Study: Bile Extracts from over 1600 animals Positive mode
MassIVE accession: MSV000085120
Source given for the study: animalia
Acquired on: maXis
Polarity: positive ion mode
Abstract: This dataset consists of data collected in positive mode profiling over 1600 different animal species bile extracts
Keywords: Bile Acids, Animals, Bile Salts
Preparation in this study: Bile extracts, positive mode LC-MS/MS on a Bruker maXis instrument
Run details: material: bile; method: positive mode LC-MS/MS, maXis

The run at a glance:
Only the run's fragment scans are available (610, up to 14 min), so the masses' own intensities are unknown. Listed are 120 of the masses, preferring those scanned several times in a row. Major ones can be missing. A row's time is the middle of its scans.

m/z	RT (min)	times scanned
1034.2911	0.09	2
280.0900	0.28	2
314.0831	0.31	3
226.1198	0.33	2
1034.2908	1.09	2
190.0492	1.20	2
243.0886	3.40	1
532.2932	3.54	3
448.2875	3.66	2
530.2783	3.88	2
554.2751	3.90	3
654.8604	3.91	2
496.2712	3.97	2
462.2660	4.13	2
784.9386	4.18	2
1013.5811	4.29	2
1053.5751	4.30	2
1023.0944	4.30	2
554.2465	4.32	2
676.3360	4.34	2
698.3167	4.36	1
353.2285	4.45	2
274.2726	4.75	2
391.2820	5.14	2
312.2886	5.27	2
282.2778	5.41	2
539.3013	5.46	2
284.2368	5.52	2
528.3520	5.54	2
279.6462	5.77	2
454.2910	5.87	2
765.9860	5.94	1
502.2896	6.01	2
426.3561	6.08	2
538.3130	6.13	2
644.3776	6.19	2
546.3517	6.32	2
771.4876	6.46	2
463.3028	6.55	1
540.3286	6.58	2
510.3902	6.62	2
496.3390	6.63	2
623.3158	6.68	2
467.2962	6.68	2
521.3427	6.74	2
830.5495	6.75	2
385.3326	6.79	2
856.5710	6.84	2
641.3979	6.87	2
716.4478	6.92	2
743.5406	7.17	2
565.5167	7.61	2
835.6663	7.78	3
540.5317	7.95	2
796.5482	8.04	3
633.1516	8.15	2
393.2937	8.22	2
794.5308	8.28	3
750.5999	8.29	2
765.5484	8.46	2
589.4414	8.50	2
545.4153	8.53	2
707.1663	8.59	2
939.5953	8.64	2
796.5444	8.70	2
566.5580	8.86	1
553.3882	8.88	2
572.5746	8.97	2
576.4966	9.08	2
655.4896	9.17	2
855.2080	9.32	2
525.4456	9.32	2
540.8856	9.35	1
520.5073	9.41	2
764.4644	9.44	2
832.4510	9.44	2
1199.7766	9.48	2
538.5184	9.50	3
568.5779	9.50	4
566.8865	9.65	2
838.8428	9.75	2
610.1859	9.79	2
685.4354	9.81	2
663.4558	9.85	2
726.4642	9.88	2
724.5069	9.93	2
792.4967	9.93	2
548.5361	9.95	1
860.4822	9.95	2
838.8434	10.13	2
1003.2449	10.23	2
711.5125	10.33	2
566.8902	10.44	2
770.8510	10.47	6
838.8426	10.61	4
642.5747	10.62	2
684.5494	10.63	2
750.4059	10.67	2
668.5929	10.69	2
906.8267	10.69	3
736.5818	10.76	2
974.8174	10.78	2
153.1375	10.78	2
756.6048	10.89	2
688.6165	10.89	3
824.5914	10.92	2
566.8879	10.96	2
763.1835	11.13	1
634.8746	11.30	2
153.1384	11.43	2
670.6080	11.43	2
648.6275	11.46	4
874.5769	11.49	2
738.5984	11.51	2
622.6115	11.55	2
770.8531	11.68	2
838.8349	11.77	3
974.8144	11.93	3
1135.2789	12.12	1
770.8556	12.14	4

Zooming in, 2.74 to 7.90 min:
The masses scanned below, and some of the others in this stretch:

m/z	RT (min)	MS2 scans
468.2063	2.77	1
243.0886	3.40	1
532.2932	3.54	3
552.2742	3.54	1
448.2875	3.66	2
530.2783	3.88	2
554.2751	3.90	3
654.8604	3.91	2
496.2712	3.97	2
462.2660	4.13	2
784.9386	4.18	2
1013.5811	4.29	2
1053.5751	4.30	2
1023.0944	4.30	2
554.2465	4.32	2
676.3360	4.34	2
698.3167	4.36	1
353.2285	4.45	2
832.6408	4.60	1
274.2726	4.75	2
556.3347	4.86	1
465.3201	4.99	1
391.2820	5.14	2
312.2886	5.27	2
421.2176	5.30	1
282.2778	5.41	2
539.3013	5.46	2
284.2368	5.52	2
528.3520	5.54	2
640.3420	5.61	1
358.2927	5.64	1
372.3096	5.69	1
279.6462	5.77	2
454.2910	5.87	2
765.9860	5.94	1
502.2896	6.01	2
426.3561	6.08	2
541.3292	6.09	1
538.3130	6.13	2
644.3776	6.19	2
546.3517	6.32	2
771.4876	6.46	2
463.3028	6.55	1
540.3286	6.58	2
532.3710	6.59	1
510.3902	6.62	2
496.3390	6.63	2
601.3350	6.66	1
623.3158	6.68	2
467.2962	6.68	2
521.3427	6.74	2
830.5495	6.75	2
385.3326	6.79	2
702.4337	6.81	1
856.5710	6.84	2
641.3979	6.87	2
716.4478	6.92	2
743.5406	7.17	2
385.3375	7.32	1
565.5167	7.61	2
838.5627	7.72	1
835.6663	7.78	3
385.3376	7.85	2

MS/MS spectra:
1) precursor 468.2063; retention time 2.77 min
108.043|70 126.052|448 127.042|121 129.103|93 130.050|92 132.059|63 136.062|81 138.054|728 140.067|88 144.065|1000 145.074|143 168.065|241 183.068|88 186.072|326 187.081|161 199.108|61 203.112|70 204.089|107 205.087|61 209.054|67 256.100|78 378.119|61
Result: Ion C19H34NO12+, likely [M+H]+ of C19H33NO12; structure open. Estimated probability 0.80.
Candidates for C19H33NO12 [M+H]+, with the chance of each: CCCOC1OC(CO)C(O)C(OC2OC(CO)C(O)C(O)C2NC(C)=O)C1OC(C)=O: 23%; CCCOC1OC(CO)C(OC2OC(CO)C(O)C(O)C2NC(C)=O)C(O)C1OC(C)=O: 7%; not listed: 70%
Assigned peaks: 108.043: C6H6NO+; 130.050: C5H8NO3+; 138.054: C7H8NO2+; 144.065: C6H10NO3+; 168.065: C8H10NO3+; 205.087: C12H13O3+; 256.100: C8H18NO8+

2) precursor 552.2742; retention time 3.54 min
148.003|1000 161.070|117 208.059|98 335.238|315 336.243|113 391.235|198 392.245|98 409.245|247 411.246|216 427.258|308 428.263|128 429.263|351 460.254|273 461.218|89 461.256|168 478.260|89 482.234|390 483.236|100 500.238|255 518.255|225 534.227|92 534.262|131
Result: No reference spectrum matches. Formula candidates: C28H42NO10+, score 0.38. Mass differences fit H2O to 534.262.

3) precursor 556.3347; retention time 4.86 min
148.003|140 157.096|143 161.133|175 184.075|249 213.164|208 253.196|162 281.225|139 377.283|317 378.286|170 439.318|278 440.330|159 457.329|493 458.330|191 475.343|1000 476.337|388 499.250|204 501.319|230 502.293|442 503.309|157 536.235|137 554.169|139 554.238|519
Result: Tentatively CC(CCC(O)C(C)C(=O)NCCS(=O)(=O)O)C1CCC2C3C(O)CC4CC(O)CCC4(C)C3CC(O)C12C or a related isomer (C29H51NO8S, [M+H-H2O]+). This scan alone may not settle the call. Estimated probability 0.59.
Assigned peaks: 161.133: C12H17+; 184.075: C12H10NO+; 281.225: C21H29+; 378.286: C19H40NO6+; 439.318: C26H47O3S+; 475.343: C29H47O5+ (H3NO2S lost); 501.319: C27H49O6S+ (C2HNO lost); 502.293: C29H44NO4S+ (3 H2O lost)

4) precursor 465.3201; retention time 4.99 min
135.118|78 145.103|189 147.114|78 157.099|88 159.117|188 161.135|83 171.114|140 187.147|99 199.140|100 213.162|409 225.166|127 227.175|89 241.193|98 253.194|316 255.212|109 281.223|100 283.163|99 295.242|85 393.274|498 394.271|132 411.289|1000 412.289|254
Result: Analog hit: Varanic acid | CC(CCC(O)C(C)C(=O)O)C1CCC2C3C(O)CC4CC(O)CCC4(C)C3CC(O)C12C | [M+H]+ | delta -2.0157 | -H2. Likely C27H44O6, observed as [M+H]+. Probably two fewer hydrogens (one more ring or double bond); the site is not known. The scaffold is a hypothesis.
Assigned peaks: 135.118: C10H15+; 157.099: C12H13+; 159.117: C12H15+; 171.114: C13H15+; 187.147: C14H19+; 213.162: C16H21+; 225.166: C17H21+; 241.193: C18H25+; 253.194: C19H25+; 255.212: C19H27+; 393.274: C27H37O2+; 411.289: C27H39O3+ (3 H2O lost)

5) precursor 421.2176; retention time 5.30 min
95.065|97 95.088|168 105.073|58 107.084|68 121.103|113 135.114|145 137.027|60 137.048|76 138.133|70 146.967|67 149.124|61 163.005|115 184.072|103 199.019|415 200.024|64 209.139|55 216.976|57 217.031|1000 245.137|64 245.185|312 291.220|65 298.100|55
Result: Ion formula probably C21H34NaO7+. This scan alone may not settle the call. Estimated probability 0.76.
Assigned peaks: 209.139: C9H21O5+; 217.031: C6H10NaO7+; 245.185: C15H26NaO+

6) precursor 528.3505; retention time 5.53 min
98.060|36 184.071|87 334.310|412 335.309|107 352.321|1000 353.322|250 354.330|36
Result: Ion formula probably C28H50NO8+. Estimated probability 0.62.
Assigned peaks: 334.310: C22H40NO+; 352.321: C22H42NO2+

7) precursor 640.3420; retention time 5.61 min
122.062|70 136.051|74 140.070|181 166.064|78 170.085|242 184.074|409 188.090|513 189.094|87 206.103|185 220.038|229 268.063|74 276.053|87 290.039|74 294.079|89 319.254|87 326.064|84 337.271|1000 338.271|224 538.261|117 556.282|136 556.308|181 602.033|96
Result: Tentatively Hexosyl LPE 18:2, CCCCCC=CCC=CCCCCCCCC(=O)OC(CO)COP(=O)(O)OCCNC1OC(CO)C(O)C(O)C1O or a related isomer (C29H54NO12P, [M+H]+). Estimated probability 0.56.
Candidates for C29H54NO12P [M+H]+, with the chance of each: Hexosyl LPE 18:2, CCCCCC=CCC=CCCCCCCCC(=O)OC(CO)COP(=O)(O)OCCNC1OC(CO)C(O)C(O)C1O: 37%; CCCCCC=CCC=CCCCCCCCC(=O)OCC(O)COP(=O)(O)OCCNCC1(O)OCC(O)C(O)C1O: 9%; CCCCCC=CCC=CCCCCCCCC(=O)OC(CO)COP(=O)(O)OCCNCC1(O)OCC(O)C(O)C1O: 8%; not listed: 46%
Assigned peaks: 140.070: C7H10NO2+; 188.090: C8H14NO4+; 206.103: C8H16NO5+; 294.079: C10H16NO9+; 337.271: C21H37O3+; 338.271: C20H36NO3+; 538.261: C27H41NO8P+; 556.282: C24H47NO11P+ (C5H8O lost)

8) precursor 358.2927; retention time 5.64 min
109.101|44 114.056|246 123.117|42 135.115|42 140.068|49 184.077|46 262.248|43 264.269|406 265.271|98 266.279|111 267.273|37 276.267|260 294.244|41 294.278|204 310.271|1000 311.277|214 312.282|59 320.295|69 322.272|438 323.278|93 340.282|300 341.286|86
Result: Ion formula C20H40NO4+; adduct and structure open. Estimated probability 0.97.
Assigned peaks: 109.101: C8H13+; 114.056: C5H8NO2+; 123.117: C9H15+; 135.115: C10H15+; 264.269: C18H34N+ (C2H6O4 lost); 276.267: C19H34N+; 294.244: C18H32NO2+; 294.278: C19H36NO+ (CH2O2 + H2O lost); 310.271: C19H36NO2+ (CH4O2 lost); 322.272: C20H36NO2+ (2 H2O lost); 340.282: C20H38NO3+ (H2O lost)

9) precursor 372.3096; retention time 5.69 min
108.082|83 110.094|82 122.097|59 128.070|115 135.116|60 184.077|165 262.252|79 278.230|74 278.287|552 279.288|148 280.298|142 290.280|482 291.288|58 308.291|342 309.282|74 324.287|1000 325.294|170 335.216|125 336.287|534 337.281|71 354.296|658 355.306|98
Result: Ion formula C21H42NO4+; adduct and structure open. Estimated probability 0.99.
Assigned peaks: 108.082: C7H10N+; 122.097: C8H12N+; 128.070: C6H10NO2+; 135.116: C10H15+; 262.252: C18H32N+; 278.230: C14H32NO4+ (C7H10 lost); 278.287: C19H36N+ (C2H6O4 lost); 280.298: C19H38N+ (C2H4O4 lost); 290.280: C20H36N+; 308.291: C20H38NO+ (CH2O2 + H2O lost); 324.287: C20H38NO2+ (CH4O2 lost); 336.287: C21H38NO2+ (2 H2O lost); 354.296: C21H40NO3+ (H2O lost)

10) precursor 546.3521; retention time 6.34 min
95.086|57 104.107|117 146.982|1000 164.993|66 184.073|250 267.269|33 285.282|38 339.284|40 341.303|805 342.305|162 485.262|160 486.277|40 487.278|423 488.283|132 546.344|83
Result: Probably LPC 18:0, C26H54NO7P, as [M+Na]+. Estimated probability 0.77.
Assigned peaks: 95.086: C7H11+; 104.107: C5H14NO+; 146.982: C2H5NaO4P+; 341.303: C21H41O3+; 487.278: C23H45NaO7P+ (C3H9N lost)

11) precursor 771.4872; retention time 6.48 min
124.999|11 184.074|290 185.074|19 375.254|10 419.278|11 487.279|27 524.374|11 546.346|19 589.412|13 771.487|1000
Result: A weak lead: PS 34:5, C40H68NO10P, [M+NH4]+. This scan alone may not settle the call. Estimated probability 0.64.

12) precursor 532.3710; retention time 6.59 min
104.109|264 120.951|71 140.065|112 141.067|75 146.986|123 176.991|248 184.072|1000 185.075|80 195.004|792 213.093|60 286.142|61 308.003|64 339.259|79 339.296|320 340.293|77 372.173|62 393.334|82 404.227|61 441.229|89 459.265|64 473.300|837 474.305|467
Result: Ion formula C26H56NNaO6P+; adduct and structure open. Estimated probability 0.96.
Assigned peaks: 176.991: C3H7NaO5P+; 473.300: C23H47NaO6P+ (C3H9N lost)

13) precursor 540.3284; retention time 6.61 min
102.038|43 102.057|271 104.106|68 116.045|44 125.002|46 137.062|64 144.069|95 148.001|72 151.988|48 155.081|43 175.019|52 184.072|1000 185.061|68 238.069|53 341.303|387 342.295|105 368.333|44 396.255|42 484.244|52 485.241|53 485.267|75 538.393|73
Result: Ion formula probably C25H51NO9P+. This scan alone may not settle the call. Estimated probability 0.79.
Candidates for C25H50NO9P [M+H]+, with the chance of each: CCCCCCCCCCCCCCCCCC(=O)OCC(O)COP(=O)(O)OCC(NC)C(=O)O: 26%; CCCCCCCCCCCCCCCCCC(=O)OCC(O)COP(=O)(O)OCC(N)C(=O)OC: 16%; CCCCCCCCCCCCCCCCCC(=O)OCC(O)COP(=O)(O)OC(C)C(N)C(=O)O: 15%; not listed: 43%
Assigned peaks: 104.106: C5H14NO+; 184.072: C5H15NO4P+; 185.061: C12H9O2+; 238.069: C11H12NO5+; 341.303: C21H41O3+

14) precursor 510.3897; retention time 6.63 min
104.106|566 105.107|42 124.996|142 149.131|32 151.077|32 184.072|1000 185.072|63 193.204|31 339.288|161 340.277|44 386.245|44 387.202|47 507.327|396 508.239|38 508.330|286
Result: A weak lead: LPC O-18:0, C26H56NO6P, [M+H]+. Estimated probability 0.62.
Assigned peaks: 104.106: C5H14NO+; 184.072: C5H15NO4P+

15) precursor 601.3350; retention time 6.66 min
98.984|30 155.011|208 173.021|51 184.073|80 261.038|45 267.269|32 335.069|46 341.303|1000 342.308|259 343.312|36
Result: Probably LPI 18:0, C27H53O12P, as [M+H]+. Estimated probability 0.77.
Assigned peaks: 341.303: C21H41O3+

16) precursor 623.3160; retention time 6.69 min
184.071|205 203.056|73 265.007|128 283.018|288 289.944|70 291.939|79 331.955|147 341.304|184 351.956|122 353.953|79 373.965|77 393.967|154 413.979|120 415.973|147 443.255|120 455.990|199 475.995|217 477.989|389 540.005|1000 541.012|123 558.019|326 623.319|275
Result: Comes out with scan 15, and the two masses fit one molecule, C27H53O12P, as [M+H]+ there and [M+Na]+ here. That would make the ion C27H53NaO12P+.

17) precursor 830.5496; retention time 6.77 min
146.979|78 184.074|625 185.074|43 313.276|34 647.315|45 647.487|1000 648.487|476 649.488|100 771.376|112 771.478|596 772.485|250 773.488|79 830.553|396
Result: Probably PC 34:1;O3, C42H82NO11P, as [M+Na]+. Estimated probability 0.80.
Assigned peaks: 771.478: C39H73NaO11P+ (C3H9N lost); 830.553: C42H82NNaO11P+ (precursor)

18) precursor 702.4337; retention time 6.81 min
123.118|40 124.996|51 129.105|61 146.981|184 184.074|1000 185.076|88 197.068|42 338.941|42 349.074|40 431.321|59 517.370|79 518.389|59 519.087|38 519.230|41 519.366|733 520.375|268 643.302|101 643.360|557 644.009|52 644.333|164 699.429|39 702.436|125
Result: Ion formula C34H66NNaO10P+; adduct and structure open. Estimated probability 0.97.
Assigned peaks: 146.981: C2H5NaO4P+; 431.321: C22H49NaO4P+; 519.230: C22H41NaO10P+; 643.360: C31H57NaO10P+ (C3H9N lost); 702.436: C34H66NNaO10P+ (precursor)

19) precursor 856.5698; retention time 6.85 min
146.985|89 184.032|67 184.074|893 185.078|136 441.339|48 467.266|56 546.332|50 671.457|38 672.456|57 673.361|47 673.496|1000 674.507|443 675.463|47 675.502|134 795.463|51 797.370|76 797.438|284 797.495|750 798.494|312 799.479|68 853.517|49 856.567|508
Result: A weak lead: PC 36:2;O3, C44H84NO11P, [M+Na]+. Estimated probability 0.57.
Assigned peaks: 146.985: C4H4O4P+; 673.361: C32H59NaO11P+; 797.495: C41H75NaO11P+ (C3H9N lost); 798.494: C40H74NNaO11P+ (C4H10 lost); 856.567: C44H84NNaO11P+ (precursor)

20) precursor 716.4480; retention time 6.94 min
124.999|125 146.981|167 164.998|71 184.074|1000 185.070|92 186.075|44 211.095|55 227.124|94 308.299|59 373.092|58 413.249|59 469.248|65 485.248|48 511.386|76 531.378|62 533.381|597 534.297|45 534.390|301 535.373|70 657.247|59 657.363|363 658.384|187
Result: Ion formula probably C35H68NNaO10P+. Another ion of the same compound would help confirm this. Estimated probability 0.88.
Assigned peaks: 146.981: C2H5NaO4P+; 227.124: C10H20NaO4+; 469.248: C19H43NaO9P+

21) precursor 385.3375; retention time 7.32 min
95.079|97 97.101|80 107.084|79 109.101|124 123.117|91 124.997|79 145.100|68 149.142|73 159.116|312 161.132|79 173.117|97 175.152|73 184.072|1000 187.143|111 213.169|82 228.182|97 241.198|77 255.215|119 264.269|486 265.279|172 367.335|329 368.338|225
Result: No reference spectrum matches. No formula scored well. By mass alone: 123.117 C9H15+, 97.101 C7H13+.

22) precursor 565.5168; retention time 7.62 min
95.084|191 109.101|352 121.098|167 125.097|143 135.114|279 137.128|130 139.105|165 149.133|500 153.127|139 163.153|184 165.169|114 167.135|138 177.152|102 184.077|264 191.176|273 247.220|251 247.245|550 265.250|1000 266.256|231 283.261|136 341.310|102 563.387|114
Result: Ion formula C36H69O4+; adduct and structure open. Much of the strong signal is not assigned to this ion.

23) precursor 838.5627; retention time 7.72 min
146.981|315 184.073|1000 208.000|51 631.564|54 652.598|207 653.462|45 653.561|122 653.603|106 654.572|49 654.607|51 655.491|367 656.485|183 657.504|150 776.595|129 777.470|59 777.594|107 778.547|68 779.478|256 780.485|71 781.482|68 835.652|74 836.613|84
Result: Probably PC 38:6;O2, C46H80NO10P, as [M+H]+. Estimated probability 0.76.
Assigned peaks: 631.564: C41H75O4+; 653.561: C40H78O4P+; 779.478: C43H72O10P+ (C3H9N lost); 780.485: C42H71NO10P+ (C4H10 lost)

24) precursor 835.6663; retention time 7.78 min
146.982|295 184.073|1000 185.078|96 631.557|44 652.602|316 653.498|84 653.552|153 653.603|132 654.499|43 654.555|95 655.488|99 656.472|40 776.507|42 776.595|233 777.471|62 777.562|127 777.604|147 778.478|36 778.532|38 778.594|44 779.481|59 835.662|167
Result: Ion formula C47H93N2NaO6P+; adduct and structure open. This scan alone may not settle the call. Estimated probability 0.93.
Assigned peaks: 776.595: C44H84NNaO6P+ (C3H9N lost); 777.604: C45H87NaO6P+ (C2H6N2 lost); 835.662: C47H93N2NaO6P+ (precursor)

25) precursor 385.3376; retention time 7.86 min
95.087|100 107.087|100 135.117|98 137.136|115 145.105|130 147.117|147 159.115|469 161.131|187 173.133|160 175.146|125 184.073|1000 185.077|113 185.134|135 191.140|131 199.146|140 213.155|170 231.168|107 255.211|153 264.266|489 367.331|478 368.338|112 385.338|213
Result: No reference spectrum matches. No formula scored well. By mass alone: 135.117 C10H15+, 107.087 C8H11+.

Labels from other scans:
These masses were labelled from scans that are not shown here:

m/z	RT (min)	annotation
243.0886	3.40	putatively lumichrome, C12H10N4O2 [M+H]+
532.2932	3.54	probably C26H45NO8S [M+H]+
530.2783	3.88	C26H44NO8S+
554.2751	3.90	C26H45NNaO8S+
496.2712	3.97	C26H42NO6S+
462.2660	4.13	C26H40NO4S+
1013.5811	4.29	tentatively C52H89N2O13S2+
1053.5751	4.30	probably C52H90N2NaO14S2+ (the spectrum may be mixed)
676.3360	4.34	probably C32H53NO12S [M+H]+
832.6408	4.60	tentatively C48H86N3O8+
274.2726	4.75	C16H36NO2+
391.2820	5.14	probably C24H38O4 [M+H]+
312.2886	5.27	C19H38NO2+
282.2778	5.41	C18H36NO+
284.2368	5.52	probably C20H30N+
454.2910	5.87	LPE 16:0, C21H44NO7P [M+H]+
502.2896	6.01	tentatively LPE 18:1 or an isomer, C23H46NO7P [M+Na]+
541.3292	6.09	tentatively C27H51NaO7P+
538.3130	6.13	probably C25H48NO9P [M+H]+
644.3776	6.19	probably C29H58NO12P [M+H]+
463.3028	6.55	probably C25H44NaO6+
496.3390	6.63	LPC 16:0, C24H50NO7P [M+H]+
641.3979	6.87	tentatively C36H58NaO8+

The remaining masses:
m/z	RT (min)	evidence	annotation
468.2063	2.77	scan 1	probably C19H33NO12 [M+H]+
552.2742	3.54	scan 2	unknown
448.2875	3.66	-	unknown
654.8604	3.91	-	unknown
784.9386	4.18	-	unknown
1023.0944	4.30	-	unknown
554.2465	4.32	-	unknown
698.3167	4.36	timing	probably [M+Na]+ of the molecule that gives 676.3360 (C32H53NO12S)
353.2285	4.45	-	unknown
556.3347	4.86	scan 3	tentatively CC(CCC(O)C(C)C(=O)NCCS(=O)(=O)O)C1CCC2C3C(O)CC4CC(O)CCC4(C)C3CC(O)C12C or an isomer, C29H51NO8S [M+H-H2O]+
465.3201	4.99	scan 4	probably C27H44O6 [M+H]+
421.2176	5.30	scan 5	tentatively C21H34NaO7+
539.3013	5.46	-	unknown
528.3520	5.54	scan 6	tentatively C28H50NO8+
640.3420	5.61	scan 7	tentatively Hexosyl LPE 18:2 or an isomer, C29H54NO12P [M+H]+
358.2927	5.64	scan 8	C20H40NO4+
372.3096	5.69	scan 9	C21H42NO4+
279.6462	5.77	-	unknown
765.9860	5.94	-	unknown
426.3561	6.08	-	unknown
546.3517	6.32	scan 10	likely LPC 18:0, C26H54NO7P [M+Na]+
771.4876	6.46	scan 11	tentatively PS 34:5, C40H68NO10P [M+NH4]+
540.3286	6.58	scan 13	tentatively C25H51NO9P+
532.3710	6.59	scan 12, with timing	probably [M+Na]+ of the molecule that gives 510.3902 (tentatively LPC O-18:0)
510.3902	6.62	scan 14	tentatively LPC O-18:0, C26H56NO6P [M+H]+
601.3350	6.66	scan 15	likely LPI 18:0, C27H53O12P [M+H]+
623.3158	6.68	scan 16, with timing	probably [M+Na]+ of the molecule that gives 601.3350 (likely LPI 18:0)
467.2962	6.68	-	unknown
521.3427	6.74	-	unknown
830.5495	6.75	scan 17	likely PC 34:1;O3, C42H82NO11P [M+Na]+
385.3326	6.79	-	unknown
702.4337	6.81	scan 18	C34H66NNaO10P+
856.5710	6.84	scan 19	tentatively PC 36:2;O3, C44H84NO11P [M+Na]+
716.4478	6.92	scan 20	tentatively C35H68NNaO10P+
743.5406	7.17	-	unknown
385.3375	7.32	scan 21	unknown
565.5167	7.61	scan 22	probably C36H69O4+ (the spectrum may be mixed)
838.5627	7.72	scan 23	likely PC 38:6;O2, C46H80NO10P [M+H]+
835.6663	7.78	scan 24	probably C47H93N2NaO6P+
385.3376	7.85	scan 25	unknown

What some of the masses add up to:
- At 4.34 min, 2 masses probably come from one molecule, C32H53NO12S: 676.3360 [M+H]+ and 698.3167 [M+Na]+.
- At 6.62 min, 2 masses probably come from one molecule, tentatively LPC O-18:0 (C26H56NO6P): 510.3902 [M+H]+ and 532.3710 [M+Na]+.
- At 6.66 min, 2 masses probably come from one molecule, likely LPI 18:0 (C27H53O12P): 601.3350 [M+H]+ and 623.3158 [M+Na]+.